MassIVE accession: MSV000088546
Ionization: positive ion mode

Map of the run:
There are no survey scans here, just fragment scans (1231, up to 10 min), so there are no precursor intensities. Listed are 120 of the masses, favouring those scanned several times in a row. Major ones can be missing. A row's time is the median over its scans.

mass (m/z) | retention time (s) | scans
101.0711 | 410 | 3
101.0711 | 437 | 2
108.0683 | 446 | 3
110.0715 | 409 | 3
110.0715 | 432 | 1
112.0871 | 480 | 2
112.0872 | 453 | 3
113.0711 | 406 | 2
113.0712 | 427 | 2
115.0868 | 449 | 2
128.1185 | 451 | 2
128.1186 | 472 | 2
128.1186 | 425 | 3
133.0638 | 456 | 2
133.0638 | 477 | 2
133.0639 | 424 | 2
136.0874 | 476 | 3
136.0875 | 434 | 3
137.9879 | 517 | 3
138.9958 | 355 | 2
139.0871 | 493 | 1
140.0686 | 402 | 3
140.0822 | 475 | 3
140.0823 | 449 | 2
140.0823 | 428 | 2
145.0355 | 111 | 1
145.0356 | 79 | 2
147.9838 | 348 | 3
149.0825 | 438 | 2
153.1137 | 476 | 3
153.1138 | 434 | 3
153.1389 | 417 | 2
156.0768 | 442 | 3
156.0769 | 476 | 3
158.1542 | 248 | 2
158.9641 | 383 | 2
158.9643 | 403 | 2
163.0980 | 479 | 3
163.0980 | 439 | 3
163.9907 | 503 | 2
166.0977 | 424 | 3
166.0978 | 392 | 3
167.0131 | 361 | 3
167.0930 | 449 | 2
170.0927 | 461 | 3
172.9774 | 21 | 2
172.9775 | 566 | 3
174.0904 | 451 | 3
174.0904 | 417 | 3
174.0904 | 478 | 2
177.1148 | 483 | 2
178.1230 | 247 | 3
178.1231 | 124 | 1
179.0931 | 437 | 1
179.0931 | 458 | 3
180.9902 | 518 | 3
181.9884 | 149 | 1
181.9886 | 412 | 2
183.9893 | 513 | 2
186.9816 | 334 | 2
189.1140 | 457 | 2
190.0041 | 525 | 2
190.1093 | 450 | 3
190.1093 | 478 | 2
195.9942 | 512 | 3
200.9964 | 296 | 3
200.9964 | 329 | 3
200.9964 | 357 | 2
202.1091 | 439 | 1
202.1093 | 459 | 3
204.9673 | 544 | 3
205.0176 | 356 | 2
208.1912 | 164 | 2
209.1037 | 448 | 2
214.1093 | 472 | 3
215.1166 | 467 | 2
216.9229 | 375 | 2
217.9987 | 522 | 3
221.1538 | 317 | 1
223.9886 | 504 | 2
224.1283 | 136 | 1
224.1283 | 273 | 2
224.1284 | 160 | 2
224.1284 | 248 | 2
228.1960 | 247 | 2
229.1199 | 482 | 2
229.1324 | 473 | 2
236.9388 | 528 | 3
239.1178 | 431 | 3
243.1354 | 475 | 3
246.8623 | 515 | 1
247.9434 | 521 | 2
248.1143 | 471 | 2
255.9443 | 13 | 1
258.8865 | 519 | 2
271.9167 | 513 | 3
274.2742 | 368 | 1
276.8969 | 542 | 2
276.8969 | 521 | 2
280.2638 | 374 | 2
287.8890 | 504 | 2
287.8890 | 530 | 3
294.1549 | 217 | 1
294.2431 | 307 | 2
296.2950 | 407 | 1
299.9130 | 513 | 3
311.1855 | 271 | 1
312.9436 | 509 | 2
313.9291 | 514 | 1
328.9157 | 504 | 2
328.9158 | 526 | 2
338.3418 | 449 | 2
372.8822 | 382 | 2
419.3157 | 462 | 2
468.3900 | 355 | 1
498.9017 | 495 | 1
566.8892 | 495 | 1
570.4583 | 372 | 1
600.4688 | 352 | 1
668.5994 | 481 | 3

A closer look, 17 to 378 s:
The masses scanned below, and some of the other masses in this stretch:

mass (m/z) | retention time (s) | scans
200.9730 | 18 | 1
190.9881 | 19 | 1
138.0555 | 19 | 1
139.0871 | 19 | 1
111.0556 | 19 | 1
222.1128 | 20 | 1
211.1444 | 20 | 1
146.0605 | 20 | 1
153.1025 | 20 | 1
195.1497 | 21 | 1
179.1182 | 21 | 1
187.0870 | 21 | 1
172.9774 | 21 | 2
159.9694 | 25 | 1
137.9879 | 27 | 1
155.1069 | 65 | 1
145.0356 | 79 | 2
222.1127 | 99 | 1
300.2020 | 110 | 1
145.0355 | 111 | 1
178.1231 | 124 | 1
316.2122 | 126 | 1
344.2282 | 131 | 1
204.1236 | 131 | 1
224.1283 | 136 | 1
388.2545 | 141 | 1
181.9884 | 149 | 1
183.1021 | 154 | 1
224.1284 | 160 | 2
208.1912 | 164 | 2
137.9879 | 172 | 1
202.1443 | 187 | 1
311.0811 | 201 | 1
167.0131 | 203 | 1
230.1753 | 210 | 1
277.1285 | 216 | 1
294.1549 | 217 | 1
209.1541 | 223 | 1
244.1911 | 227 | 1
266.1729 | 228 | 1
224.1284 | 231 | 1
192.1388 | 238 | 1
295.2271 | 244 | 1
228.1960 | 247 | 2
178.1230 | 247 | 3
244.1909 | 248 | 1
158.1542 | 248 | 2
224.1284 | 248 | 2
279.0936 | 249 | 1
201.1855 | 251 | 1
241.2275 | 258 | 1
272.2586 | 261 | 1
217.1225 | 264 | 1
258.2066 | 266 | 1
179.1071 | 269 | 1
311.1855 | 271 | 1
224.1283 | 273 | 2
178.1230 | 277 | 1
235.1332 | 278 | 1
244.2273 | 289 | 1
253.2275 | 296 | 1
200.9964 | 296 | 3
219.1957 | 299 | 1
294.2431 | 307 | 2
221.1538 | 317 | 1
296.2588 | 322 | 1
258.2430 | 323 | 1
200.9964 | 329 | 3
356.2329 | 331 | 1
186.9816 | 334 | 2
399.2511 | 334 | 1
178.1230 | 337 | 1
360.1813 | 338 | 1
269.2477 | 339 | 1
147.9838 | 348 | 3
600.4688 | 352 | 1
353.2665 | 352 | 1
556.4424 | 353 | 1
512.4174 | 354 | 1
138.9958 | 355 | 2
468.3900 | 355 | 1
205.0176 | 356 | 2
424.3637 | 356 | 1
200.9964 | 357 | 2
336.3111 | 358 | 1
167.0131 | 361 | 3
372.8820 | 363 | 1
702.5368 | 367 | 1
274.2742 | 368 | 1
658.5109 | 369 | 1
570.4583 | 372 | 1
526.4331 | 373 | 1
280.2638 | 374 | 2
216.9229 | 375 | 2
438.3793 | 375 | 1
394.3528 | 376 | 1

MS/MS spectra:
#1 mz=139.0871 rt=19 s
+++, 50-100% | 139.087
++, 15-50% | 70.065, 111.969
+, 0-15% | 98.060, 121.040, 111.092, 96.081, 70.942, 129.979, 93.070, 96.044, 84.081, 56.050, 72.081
Ion formula probably C7H11N2O+. This spectrum alone may not be enough to confirm it. Confidence 0.79.
Annotated peaks:
  139.087 C7H11N2O+ precursor
  111.092 C6H11N2+ (CO lost)
  98.060 C5H8NO+ (C2H3N lost)
  96.081 C6H10N+ (HNCO lost)
  96.044 C5H6NO+ (C2H5N lost)
  84.081 C5H10N+ (C2HNO lost)
  72.081 C4H10N+ (C3HNO lost)
  70.065 C4H8N+ (C3H3NO lost)
  56.050 C3H6N+ (C4H5NO lost)

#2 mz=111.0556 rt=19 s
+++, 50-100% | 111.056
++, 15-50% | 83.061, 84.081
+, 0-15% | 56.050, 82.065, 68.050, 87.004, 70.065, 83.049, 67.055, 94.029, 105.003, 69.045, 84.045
Ion C5H7N2O+, likely [M+H]+ of C5H6N2O; structure open.

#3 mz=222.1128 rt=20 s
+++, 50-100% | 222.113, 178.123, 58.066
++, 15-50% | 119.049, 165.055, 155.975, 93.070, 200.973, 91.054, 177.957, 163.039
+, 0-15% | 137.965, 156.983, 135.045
Ion formula C12H16NO3+; adduct and structure open. Confidence 1.00.
Annotated peaks:
  222.113 C12H16NO3+ precursor
  178.123 C11H16NO+ (CO2 lost)
  165.055 C9H9O3+ (C3H7N lost)
  163.039 C9H7O3+ (C3H9N lost)
  135.045 C8H7O2+ (C4H9NO lost)
  119.049 C8H7O+
  93.070 C7H9+
  91.054 C7H7+
  58.066 C3H8N+

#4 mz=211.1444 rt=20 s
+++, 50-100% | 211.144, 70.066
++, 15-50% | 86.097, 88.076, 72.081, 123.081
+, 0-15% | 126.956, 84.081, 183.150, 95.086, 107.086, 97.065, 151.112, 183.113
Ion C11H19N2O2+, likely [M+H]+ of C11H18N2O2; structure open. Confidence 1.00.
Chance of each structure for C11H18N2O2 [M+H]+:
  Cyclo(proline-leucine), CC(C)CC1NC(=O)C2CCCN2C1=O, p=0.23
  something else, p=0.77
Annotated peaks:
  211.144 C11H19N2O2+ precursor
  183.150 C10H19N2O+ (CO lost)
  183.113 C9H15N2O2+ (C2H4 lost)
  151.112 C10H15O+ (CH4N2O lost)
  123.081 C8H11O+ (C3H8N2O lost)
  107.086 C8H11+
  97.065 C6H9O+
  95.086 C7H11+
  88.076 C4H10NO+
  86.097 C5H12N+
  84.081 C5H10N+
  72.081 C4H10N+
  70.066 C4H8N+

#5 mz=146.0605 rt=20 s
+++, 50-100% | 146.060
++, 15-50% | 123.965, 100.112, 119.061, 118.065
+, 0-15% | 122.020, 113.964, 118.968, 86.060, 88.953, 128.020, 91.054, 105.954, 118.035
Ion formula probably C9H8NO+.

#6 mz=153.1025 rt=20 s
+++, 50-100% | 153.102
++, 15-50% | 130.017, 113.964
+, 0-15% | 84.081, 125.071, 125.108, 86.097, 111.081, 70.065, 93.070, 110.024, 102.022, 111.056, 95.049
Ion formula probably C8H13N2O+. Confidence 0.63.
Chance of each structure for C8H12N2O [M+H]+:
  4-methyl-4,5,6,7-tetrahydro-1,3-benzoxazol-2-amine, CC1CCCc2oc(N)nc21, p=0.06
  3-oxo-3-piperidin-1-ylpropanenitrile, N#CCC(=O)N1CCCCC1, p=0.04
  something else, p=0.90
Annotated peaks:
  153.102 C8H13N2O+ precursor
  125.108 C7H13N2+ (CO lost)
  125.071 C6H9N2O+ (C2H4 lost)
  111.081 C7H11O+ (CH2N2 lost)
  111.056 C5H7N2O+ (C3H6 lost)
  95.049 C6H7O+ (C2H6N2 lost)
  93.070 C7H9+ (CH4N2O lost)
  86.097 C5H12N+ (C3HNO lost)
  84.081 C5H10N+ (C3H3NO lost)
  70.065 C4H8N+ (C4H5NO lost)

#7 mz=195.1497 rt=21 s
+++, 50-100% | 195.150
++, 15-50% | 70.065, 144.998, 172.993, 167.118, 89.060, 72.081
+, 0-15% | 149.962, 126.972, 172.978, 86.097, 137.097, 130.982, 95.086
Ion formula probably C11H19N2O+. This spectrum alone may not be enough to confirm it.

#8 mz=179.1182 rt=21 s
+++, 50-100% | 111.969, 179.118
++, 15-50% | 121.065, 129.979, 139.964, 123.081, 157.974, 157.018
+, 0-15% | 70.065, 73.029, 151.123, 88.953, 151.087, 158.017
Ion formula probably C10H15N2O+.

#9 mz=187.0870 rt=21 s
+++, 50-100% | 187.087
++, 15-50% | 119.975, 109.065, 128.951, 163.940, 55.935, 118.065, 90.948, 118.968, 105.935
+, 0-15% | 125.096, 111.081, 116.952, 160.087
Ion formula probably C11H11N2O+. This spectrum alone may not be enough to confirm it.

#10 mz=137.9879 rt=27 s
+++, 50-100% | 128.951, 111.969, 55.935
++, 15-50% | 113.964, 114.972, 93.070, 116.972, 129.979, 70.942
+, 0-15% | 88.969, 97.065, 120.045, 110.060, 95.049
Likely inorganic or metal-containing ion. Confidence 0.80.

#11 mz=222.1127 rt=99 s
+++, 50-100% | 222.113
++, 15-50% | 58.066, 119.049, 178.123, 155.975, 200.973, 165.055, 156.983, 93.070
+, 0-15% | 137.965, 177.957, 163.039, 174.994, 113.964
Ion formula C12H16NO3+; adduct and structure open. Confidence 1.00.
Annotated peaks:
  222.113 C12H16NO3+ precursor
  178.123 C11H16NO+ (CO2 lost)
  165.055 C9H9O3+ (C3H7N lost)
  163.039 C9H7O3+ (C3H9N lost)
  119.049 C8H7O+
  93.070 C7H9+
  58.066 C3H8N+

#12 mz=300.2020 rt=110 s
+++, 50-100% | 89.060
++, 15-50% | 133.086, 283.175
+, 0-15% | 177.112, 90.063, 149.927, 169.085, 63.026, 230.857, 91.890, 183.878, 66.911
C12H26O7, seen as [M+NH4]+; assigned to Hexaethylene glycol, OCCOCCOCCOCCOCCOCCO. Confidence 0.92.
Chance of each structure for C12H26O7 [M+NH4]+:
  Hexaethylene glycol, OCCOCCOCCOCCOCCOCCO, p=0.92
  something else, p=0.08
Annotated peaks:
  283.175 C12H27O7+ (NH3 lost)
  169.085 C9H13O3+
  133.086 C6H13O3+ (piece *CCOCCOCCO)
  89.060 C4H9O2+ (piece *CCOCCO)

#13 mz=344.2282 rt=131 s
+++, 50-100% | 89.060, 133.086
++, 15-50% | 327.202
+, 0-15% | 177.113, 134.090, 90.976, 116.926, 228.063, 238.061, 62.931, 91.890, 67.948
C14H30O8, seen as [M+NH4]+; assigned to heptaethylene glycol, OCCOCCOCCOCCOCCOCCOCCO. Confidence 0.95.
Chance of each structure for C14H30O8 [M+NH4]+:
  heptaethylene glycol, OCCOCCOCCOCCOCCOCCOCCO, p=0.95
  something else, p=0.05
Annotated peaks:
  327.202 C14H31O8+ (NH3 lost)
  177.113 C8H17O4+ (piece *CCOCCOCCOCCO)
  133.086 C6H13O3+ (piece *CCOCCOCCO)
  89.060 C4H9O2+ (piece *CCOCCO)

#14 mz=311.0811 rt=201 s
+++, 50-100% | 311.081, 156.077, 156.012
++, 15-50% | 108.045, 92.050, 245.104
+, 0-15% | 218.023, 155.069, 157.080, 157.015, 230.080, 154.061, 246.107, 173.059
[M+H]+ of Sulfadimethoxine (C12H14N4O4S); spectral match. COc1cc(NS(=O)(=O)c2ccc(N)cc2)nc(OC)n1 The spectrum does not separate it from Sulfadoxine (COc1ncnc(NS(=O)(=O)c2ccc(N)cc2)c1OC).
Annotated peaks:
  311.081 C12H15N4O4S+ precursor
  245.104 C12H13N4O2+ (H2O2S lost)
  218.023 C6H8N3O4S+ (C6H7N lost)
  156.077 C6H10N3O2+
  156.012 C6H6NO2S+
  154.061 C6H8N3O2+
  108.045 C6H6NO+
  92.050 C6H6N+

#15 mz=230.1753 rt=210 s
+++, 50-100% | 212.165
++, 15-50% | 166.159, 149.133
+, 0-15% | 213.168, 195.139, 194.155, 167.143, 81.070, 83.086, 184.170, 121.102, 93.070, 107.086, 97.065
Ion C12H24NO3+, likely [M+H]+ of C12H23NO3; structure open. Confidence 0.96. Likely class: Fatty Acyls.
Chance of each structure for C12H23NO3 [M+H]+:
  12-amino-12-oxododecanoic acid, NC(=O)CCCCCCCCCCC(=O)O (in silico), p=0.21
  something else, p=0.79
Annotated peaks:
  212.165 C12H22NO2+ (H2O lost)
  195.139 C12H19O2+ (H2O + NH3 lost)
  194.155 C12H20NO+ (2 H2O lost)
  184.170 C11H22NO+ (CH2O2 lost)
  167.143 C11H19O+ (CH5NO2 lost)
  166.159 C11H20N+ (CH2O2 + H2O lost)
  149.133 C11H17+
  121.102 C9H13+
  107.086 C8H11+
  97.065 C6H9O+
  93.070 C7H9+
  83.086 C6H11+
  81.070 C6H9+

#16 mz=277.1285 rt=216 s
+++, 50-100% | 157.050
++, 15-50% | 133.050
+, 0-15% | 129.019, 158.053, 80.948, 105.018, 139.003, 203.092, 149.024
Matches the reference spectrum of Triethyl citrate. Formula C12H20O7, ion [M+H]+, structure CCOC(=O)CC(O)(CC(=O)OCC)C(=O)OCC.
Annotated peaks:
  203.092 C9H15O5+ (C3H6O2 lost)
  157.050 C7H9O4+
  133.050 C5H9O4+
  129.019 C5H5O4+
  105.018 C3H5O4+

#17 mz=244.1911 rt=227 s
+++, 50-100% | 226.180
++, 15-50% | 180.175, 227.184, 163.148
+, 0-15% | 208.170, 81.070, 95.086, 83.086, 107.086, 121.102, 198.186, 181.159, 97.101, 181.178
Ion C13H26NO3+, likely [M+H]+ of C13H25NO3; structure open. Confidence 0.98.
Chance of each structure for C13H25NO3 [M+H]+:
  13-amino-13-oxotridecanoic acid, NC(=O)CCCCCCCCCCCC(=O)O (in silico), p=0.21
  something else, p=0.79
Annotated peaks:
  226.180 C13H24NO2+ (H2O lost)
  208.170 C13H22NO+ (2 H2O lost)
  198.186 C12H24NO+ (CH2O2 lost)
  181.159 C12H21O+ (CH5NO2 lost)
  180.175 C12H22N+ (CH2O2 + H2O lost)
  163.148 C12H19+
  121.102 C9H13+
  107.086 C8H11+
  97.101 C7H13+
  95.086 C7H11+
  83.086 C6H11+
  81.070 C6H9+

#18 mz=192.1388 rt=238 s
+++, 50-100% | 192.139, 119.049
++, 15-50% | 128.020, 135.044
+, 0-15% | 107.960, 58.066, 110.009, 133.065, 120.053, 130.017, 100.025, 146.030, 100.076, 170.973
Ion formula C12H18NO+; adduct and structure open. Confidence 1.00.
Annotated peaks:
  192.139 C12H18NO+ precursor
  133.065 C9H9O+ (C3H9N lost)
  119.049 C8H7O+ (C4H11N lost)
  100.076 C5H10NO+ (C7H8 lost)
  58.066 C3H8N+

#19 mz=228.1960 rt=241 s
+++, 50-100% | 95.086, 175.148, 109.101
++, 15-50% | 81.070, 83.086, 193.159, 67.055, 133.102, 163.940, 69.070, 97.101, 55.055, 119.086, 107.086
Ion formula C13H26NO2+; adduct and structure open. Confidence 1.00.
Annotated peaks:
  193.159 C13H21O+ (H2O + NH3 lost)
  175.148 C13H19+ (2 H2O + NH3 lost)
  133.102 C10H13+
  119.086 C9H11+
  109.101 C8H13+
  107.086 C8H11+
  97.101 C7H13+
  95.086 C7H11+
  83.086 C6H11+
  81.070 C6H9+
  69.070 C5H9+
  67.055 C5H7+
  55.055 C4H7+

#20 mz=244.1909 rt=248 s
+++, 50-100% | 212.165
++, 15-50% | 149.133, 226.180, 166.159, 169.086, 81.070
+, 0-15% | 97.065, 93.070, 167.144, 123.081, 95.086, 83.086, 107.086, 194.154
Ion C13H26NO3+, likely [M+H]+ of C13H25NO3; structure open. Confidence 0.94. Likely class: Fatty Acyls.
Annotated peaks:
  226.180 C13H24NO2+ (H2O lost)
  212.165 C12H22NO2+ (CH4O lost)
  194.154 C12H20NO+
  167.144 C11H19O+ (C2H7NO2 lost)
  166.159 C11H20N+ (C2H6O3 lost)
  149.133 C11H17+
  123.081 C8H11O+
  107.086 C8H11+
  97.065 C6H9O+
  95.086 C7H11+
  93.070 C7H9+
  83.086 C6H11+
  81.070 C6H9+

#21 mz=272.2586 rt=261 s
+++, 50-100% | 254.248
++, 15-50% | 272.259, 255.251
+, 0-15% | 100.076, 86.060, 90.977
Ion C16H34NO2+, likely [M+H]+ of C16H33NO2; structure open. Confidence 0.81.
Chance of each structure for C16H33NO2 [M+H]+:
  CCCCCCCCCCCCN1CCOC(O)C1 (in silico), p=0.11
  something else, p=0.89
Annotated peaks:
  272.259 C16H34NO2+ precursor
  254.248 C16H32NO+ (H2O lost)
  100.076 C5H10NO+
  86.060 C4H8NO+

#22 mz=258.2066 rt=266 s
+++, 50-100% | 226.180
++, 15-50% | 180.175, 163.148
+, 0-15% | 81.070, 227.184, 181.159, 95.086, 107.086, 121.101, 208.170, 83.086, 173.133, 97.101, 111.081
Ion formula C14H28NO3+; adduct and structure open. Confidence 1.00. Likely class: Fatty Acyls.
Annotated peaks:
  226.180 C13H24NO2+ (CH4O lost)
  208.170 C13H22NO+
  181.159 C12H21O+ (C2H7NO2 lost)
  180.175 C12H22N+ (C2H6O3 lost)
  173.133 C13H17+
  163.148 C12H19+
  121.101 C9H13+
  111.081 C7H11O+
  107.086 C8H11+
  97.101 C7H13+
  95.086 C7H11+
  83.086 C6H11+
  81.070 C6H9+

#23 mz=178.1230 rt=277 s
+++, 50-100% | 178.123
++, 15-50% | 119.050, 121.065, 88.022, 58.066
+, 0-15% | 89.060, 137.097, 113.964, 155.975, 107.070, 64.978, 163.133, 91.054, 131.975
Ion C11H16NO+, likely [M+H]+ of C11H15NO; structure open. Confidence 0.95.
Annotated peaks:
  178.123 C11H16NO+ precursor
  137.097 C9H13O+ (C2H3N lost)
  121.065 C8H9O+ (C3H7N lost)
  119.050 C8H7O+ (C3H9N lost)
  91.054 C7H7+ (C4H9NO lost)
  58.066 C3H8N+

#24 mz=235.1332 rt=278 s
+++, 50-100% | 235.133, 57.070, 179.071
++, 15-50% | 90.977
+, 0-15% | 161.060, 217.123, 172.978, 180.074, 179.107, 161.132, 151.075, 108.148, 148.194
Ion formula C14H19O3+; adduct and structure open. Confidence 1.00.
Annotated peaks:
  235.133 C14H19O3+ precursor
  217.123 C14H17O2+ (H2O lost)
  179.107 C11H15O2+ (C3H4O lost)
  179.071 C10H11O3+ (C4H8 lost)
  161.132 C12H17+ (C2H2O3 lost)
  161.060 C10H9O2+ (C4H10O lost)
  151.075 C9H11O2+ (C5H8O lost)
  57.070 C4H9+

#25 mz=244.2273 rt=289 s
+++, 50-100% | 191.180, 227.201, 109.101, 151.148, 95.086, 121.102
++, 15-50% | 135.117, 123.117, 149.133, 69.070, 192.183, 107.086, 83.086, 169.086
Ion formula C14H30NO2+; adduct and structure open. Confidence 1.00.
Annotated peaks:
  227.201 C14H27O2+ (NH3 lost)
  191.180 C14H23+ (2 H2O + NH3 lost)
  151.148 C11H19+
  149.133 C11H17+
  123.117 C9H15+
  121.102 C9H13+
  109.101 C8H13+
  107.086 C8H11+
  95.086 C7H11+
  83.086 C6H11+
  69.070 C5H9+

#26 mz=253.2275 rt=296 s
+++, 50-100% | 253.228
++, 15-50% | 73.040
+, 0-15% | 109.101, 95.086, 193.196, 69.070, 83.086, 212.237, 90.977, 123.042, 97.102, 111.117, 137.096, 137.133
Ion formula C15H29N2O+; adduct and structure open. Confidence 0.95.
Annotated peaks:
  253.228 C15H29N2O+ precursor
  193.196 C14H25+ (CH4N2O lost)
  137.133 C10H17+
  137.096 C9H13O+
  111.117 C8H15+
  109.101 C8H13+
  97.102 C7H13+
  95.086 C7H11+
  83.086 C6H11+
  73.040 C2H5N2O+
  69.070 C5H9+

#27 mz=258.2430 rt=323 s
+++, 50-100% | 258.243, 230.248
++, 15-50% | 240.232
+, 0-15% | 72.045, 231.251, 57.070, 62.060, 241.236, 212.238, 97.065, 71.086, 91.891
Ion C15H32NO2+, likely [M+H]+ of C15H31NO2; structure open. Confidence 0.92. Likely class: Carboxylic acids and derivatives.
Chance of each structure for C15H31NO2 [M+H]+:
  CCCCCCCCCCCCN(C=O)CCO (in silico), p=0.20
  something else, p=0.80
Annotated peaks:
  258.243 C15H32NO2+ precursor
  240.232 C15H30NO+ (H2O lost)
  230.248 C14H32NO+ (CO lost)
  212.238 C14H30N+ (CH2O2 lost)
  72.045 C3H6NO+
  62.060 C2H8NO+
  57.070 C4H9+

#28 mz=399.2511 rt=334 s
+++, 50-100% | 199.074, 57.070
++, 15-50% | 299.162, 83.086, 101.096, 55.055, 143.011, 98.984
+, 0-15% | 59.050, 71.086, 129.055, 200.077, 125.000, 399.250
C18H39O7P, seen as [M+H]+; assigned to Tri(butoxyethyl)phosphate, CCCCOCCOP(=O)(OCCOCCCC)OCCOCCCC. Confidence 0.96. Likely class: Organic phosphoric acids and derivatives.
Chance of each structure for C18H39O7P [M+H]+:
  Tri(butoxyethyl)phosphate, CCCCOCCOP(=O)(OCCOCCCC)OCCOCCCC, p=0.96
  something else, p=0.04
Annotated peaks:
  399.250 C18H40O7P+ precursor
  299.162 C12H28O6P+ (piece *OP(=O)(OCCOCCCC)OCCOCCCC)
  199.074 C6H16O5P+
  143.011 C2H8O5P+
  129.055 C6H9O3+
  125.000 C2H6O4P+
  101.096 C6H13O+ (piece *CCOCCCC)
  98.984 H4O4P+
  83.086 C6H11+
  71.086 C5H11+
  59.050 C3H7O+
  57.070 C4H9+ (piece *CCCC)
  55.055 C4H7+

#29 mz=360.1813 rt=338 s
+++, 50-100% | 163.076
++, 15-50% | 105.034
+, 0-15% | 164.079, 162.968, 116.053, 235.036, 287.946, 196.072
Ion formula C20H26NO5+; adduct and structure open. This ion alone may not settle the call. Confidence 0.93.
Annotated peaks:
  163.076 C10H11O2+
  105.034 C7H5O+

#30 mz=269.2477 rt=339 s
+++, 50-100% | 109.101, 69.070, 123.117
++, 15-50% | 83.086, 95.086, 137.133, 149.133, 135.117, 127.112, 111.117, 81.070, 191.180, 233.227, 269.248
Ion C17H33O2+, likely [M+H]+ of C17H32O2; structure open. Confidence 0.86.
Chance of each structure for C17H32O2 [M+H]+:
  CC(O)CC1C(C)(O)CCC2C(C)(C)CCCC21C, p=0.16
  something else, p=0.84
Annotated peaks:
  269.248 C17H33O2+ precursor
  233.227 C17H29+ (2 H2O lost)
  191.180 C14H23+
  137.133 C10H17+
  135.117 C10H15+
  127.112 C8H15O+
  123.117 C9H15+
  111.117 C8H15+
  109.101 C8H13+
  95.086 C7H11+
  83.086 C6H11+
  81.070 C6H9+
  69.070 C5H9+

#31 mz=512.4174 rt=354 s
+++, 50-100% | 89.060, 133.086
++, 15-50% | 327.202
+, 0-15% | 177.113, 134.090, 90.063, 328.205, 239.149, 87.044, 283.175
Ion C26H58NO8+, likely [M+NH4]+ of C26H54O8; structure open. Confidence 0.96.
Annotated peaks:
  327.202 C14H31O8+
  177.113 C8H17O4+
  133.086 C6H13O3+
  89.060 C4H9O2+

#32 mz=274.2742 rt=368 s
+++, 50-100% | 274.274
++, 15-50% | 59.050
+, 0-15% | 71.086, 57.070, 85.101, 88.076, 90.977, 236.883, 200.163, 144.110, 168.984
Ion formula C16H36NO2+; adduct and structure open. Confidence 1.00.
Annotated peaks:
  274.274 C16H36NO2+ precursor
  88.076 C4H10NO+
  85.101 C6H13+
  71.086 C5H11+
  59.050 C3H7O+
  57.070 C4H9+

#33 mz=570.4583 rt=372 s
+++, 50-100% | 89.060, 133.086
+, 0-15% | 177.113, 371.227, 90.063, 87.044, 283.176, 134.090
Ion C29H64NO9+, likely [M+NH4]+ of C29H60O9; structure open. Confidence 0.96.
Chance of each structure for C29H60O9 [M+NH4]+:
  CCCCCCCCCCCC(C)OCCOCCOCCOCCOCCOCCOCCOCCO, p=0.26
  CCCCCCCCCCCCCOCCOCCOCCOCCOCCOCCOCCOCCO, p=0.14
  CCCCCCCCCCC(CC)OCCOCCOCCOCCOCCOCCOCCOCCO (in silico), p=0.04
  CCCCCCC(CCCCCC)OCCOCCOCCOCCOCCOCCOCCOCCO (in silico), p=0.03
  something else, p=0.53
Annotated peaks:
  371.227 C16H35O9+
  177.113 C8H17O4+
  133.086 C6H13O3+
  89.060 C4H9O2+

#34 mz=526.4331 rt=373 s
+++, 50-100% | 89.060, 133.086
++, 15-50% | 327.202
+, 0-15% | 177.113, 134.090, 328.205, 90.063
Ion C27H60NO8+, likely [M+NH4]+ of C27H56O8; structure open. Confidence 0.99.
Chance of each structure for C27H56O8 [M+NH4]+:
  CCCCCCCCCCCCCOCCOCCOCCOCCOCCOCCOCCO, p=0.19
  CCCCCCCCCCCC(C)OCCOCCOCCOCCOCCOCCOCCO (in silico), p=0.10
  something else, p=0.71
Annotated peaks:
  327.202 C14H31O8+

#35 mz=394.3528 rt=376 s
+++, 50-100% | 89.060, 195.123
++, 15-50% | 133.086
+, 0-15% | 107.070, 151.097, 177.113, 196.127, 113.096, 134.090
Ion C21H48NO5+, likely [M+NH4]+ of C21H44O5; structure open. Confidence 0.98.
Chance of each structure for C21H44O5 [M+NH4]+:
  2-[2-[2-(2-tridecoxyethoxy)ethoxy]ethoxy]ethanol, CCCCCCCCCCCCCOCCOCCOCCOCCO, p=0.13
  2-[2-[2-(2-tridecan-7-yloxyethoxy)ethoxy]ethoxy]ethanol, CCCCCCC(CCCCCC)OCCOCCOCCOCCO, p=0.06
  CCCCCCCCCCCC(C)OCCOCCOCCOCCO (in silico), p=0.04
  something else, p=0.77
Annotated peaks:
  195.123 C8H19O5+
  151.097 C6H15O4+
  107.070 C4H11O3+

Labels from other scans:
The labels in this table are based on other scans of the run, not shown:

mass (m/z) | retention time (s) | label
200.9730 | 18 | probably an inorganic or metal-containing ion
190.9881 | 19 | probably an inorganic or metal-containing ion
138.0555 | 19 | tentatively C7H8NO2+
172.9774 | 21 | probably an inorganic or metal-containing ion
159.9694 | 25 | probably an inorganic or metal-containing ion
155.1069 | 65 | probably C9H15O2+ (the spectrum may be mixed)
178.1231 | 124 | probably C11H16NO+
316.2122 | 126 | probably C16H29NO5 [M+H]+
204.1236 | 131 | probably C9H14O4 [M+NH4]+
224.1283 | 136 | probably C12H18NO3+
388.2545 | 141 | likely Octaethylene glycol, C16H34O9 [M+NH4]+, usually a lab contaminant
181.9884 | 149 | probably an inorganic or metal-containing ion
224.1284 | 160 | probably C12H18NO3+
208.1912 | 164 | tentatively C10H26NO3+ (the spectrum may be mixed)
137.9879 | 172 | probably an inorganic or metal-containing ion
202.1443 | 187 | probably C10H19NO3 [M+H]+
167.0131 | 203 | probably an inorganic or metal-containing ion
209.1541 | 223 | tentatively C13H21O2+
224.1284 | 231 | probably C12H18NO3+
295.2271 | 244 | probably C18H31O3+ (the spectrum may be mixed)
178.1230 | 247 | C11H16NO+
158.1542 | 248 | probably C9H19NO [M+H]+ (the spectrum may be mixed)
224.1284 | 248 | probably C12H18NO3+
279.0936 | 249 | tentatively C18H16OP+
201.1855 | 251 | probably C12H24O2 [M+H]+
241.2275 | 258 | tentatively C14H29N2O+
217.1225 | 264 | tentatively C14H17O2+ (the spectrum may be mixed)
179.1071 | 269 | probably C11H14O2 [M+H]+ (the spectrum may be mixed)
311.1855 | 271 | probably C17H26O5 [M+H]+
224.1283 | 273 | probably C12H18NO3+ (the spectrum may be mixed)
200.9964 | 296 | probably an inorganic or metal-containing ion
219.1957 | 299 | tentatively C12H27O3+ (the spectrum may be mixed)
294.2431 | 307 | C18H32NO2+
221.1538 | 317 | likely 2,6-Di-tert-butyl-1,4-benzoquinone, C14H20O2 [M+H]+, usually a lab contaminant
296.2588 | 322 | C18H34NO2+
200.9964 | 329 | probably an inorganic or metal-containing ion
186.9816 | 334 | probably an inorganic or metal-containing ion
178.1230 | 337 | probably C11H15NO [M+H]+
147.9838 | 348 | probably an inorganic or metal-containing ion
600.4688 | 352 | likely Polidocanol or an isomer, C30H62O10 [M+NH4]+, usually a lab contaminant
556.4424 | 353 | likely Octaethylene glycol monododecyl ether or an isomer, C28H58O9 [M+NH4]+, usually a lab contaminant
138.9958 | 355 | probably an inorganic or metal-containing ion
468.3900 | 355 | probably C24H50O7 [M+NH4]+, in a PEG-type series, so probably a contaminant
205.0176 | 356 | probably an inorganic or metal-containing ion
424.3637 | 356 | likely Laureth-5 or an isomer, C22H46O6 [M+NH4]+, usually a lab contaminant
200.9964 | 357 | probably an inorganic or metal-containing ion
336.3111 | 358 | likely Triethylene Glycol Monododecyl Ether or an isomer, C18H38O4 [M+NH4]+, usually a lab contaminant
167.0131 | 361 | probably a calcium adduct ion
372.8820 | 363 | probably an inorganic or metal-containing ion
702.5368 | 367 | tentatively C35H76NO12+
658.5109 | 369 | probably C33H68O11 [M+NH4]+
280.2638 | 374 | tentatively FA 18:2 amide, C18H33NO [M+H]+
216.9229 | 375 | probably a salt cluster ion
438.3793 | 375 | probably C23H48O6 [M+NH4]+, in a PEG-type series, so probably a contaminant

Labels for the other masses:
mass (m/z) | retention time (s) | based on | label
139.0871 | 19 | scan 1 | tentatively C7H11N2O+
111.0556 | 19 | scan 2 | probably C5H6N2O [M+H]+
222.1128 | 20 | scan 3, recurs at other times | C12H16NO3+ (perhaps background, or a peak's tail)
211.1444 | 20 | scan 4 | probably C11H18N2O2 [M+H]+
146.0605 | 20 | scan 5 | tentatively C9H8NO+
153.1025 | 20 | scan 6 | tentatively C8H13N2O+
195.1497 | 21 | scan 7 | tentatively C11H19N2O+
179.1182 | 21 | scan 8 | tentatively C10H15N2O+
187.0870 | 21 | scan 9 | tentatively C11H11N2O+
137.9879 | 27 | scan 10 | probably an inorganic or metal-containing ion
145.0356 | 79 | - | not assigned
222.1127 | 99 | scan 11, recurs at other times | C12H16NO3+ (perhaps background, or a peak's tail)
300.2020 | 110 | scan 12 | Hexaethylene glycol, C12H26O7 [M+NH4]+, usually a lab contaminant
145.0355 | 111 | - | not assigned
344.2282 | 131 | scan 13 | heptaethylene glycol, C14H30O8 [M+NH4]+, usually a lab contaminant
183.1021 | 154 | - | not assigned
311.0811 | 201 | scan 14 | putatively Sulfadimethoxine or an isomer, C12H14N4O4S [M+H]+, often an added standard
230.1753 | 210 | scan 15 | probably C12H23NO3 [M+H]+
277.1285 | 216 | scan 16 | putatively Triethyl citrate, C12H20O7 [M+H]+, usually a lab contaminant
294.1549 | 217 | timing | probably [M+NH4]+ of the molecule that gives 277.1285 (putatively Triethyl citrate), usually a lab contaminant
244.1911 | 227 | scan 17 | probably C13H25NO3 [M+H]+
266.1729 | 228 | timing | probably [M+Na]+ of the molecule that gives 244.1911 (C13H25NO3)
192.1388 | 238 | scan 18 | C12H18NO+
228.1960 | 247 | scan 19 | C13H26NO2+
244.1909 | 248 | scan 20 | probably C13H25NO3 [M+H]+
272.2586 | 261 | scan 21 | probably C16H33NO2 [M+H]+
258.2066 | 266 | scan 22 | C14H28NO3+
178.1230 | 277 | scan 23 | probably C11H15NO [M+H]+
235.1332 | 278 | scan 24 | C14H19O3+
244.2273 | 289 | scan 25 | C14H30NO2+
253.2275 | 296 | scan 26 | C15H29N2O+
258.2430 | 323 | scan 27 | probably C15H31NO2 [M+H]+
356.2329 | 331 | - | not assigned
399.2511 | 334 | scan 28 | Tri(butoxyethyl)phosphate, C18H39O7P [M+H]+, usually a lab contaminant
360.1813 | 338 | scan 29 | probably C20H26NO5+
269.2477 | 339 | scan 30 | probably C17H32O2 [M+H]+
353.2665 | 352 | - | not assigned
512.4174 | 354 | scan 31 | probably C26H54O8 [M+NH4]+, in a PEG-type series, so probably a contaminant
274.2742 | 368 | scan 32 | C16H36NO2+
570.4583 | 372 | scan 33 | probably C29H60O9 [M+NH4]+, in a PEG-type series, so probably a contaminant
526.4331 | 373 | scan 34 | probably C27H56O8 [M+NH4]+, in a PEG-type series, so probably a contaminant
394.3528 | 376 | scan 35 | probably C21H44O5 [M+NH4]+, in a PEG-type series, so probably a contaminant

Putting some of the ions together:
- At 216 s, 2 masses probably come from one molecule, putatively Triethyl citrate (C12H20O7), usually a lab contaminant: 277.1285 [M+H]+ and 294.1549 [M+NH4]+.
- At 227 s, 2 masses probably come from one molecule, C13H25NO3: 244.1911 [M+H]+ and 266.1729 [M+Na]+.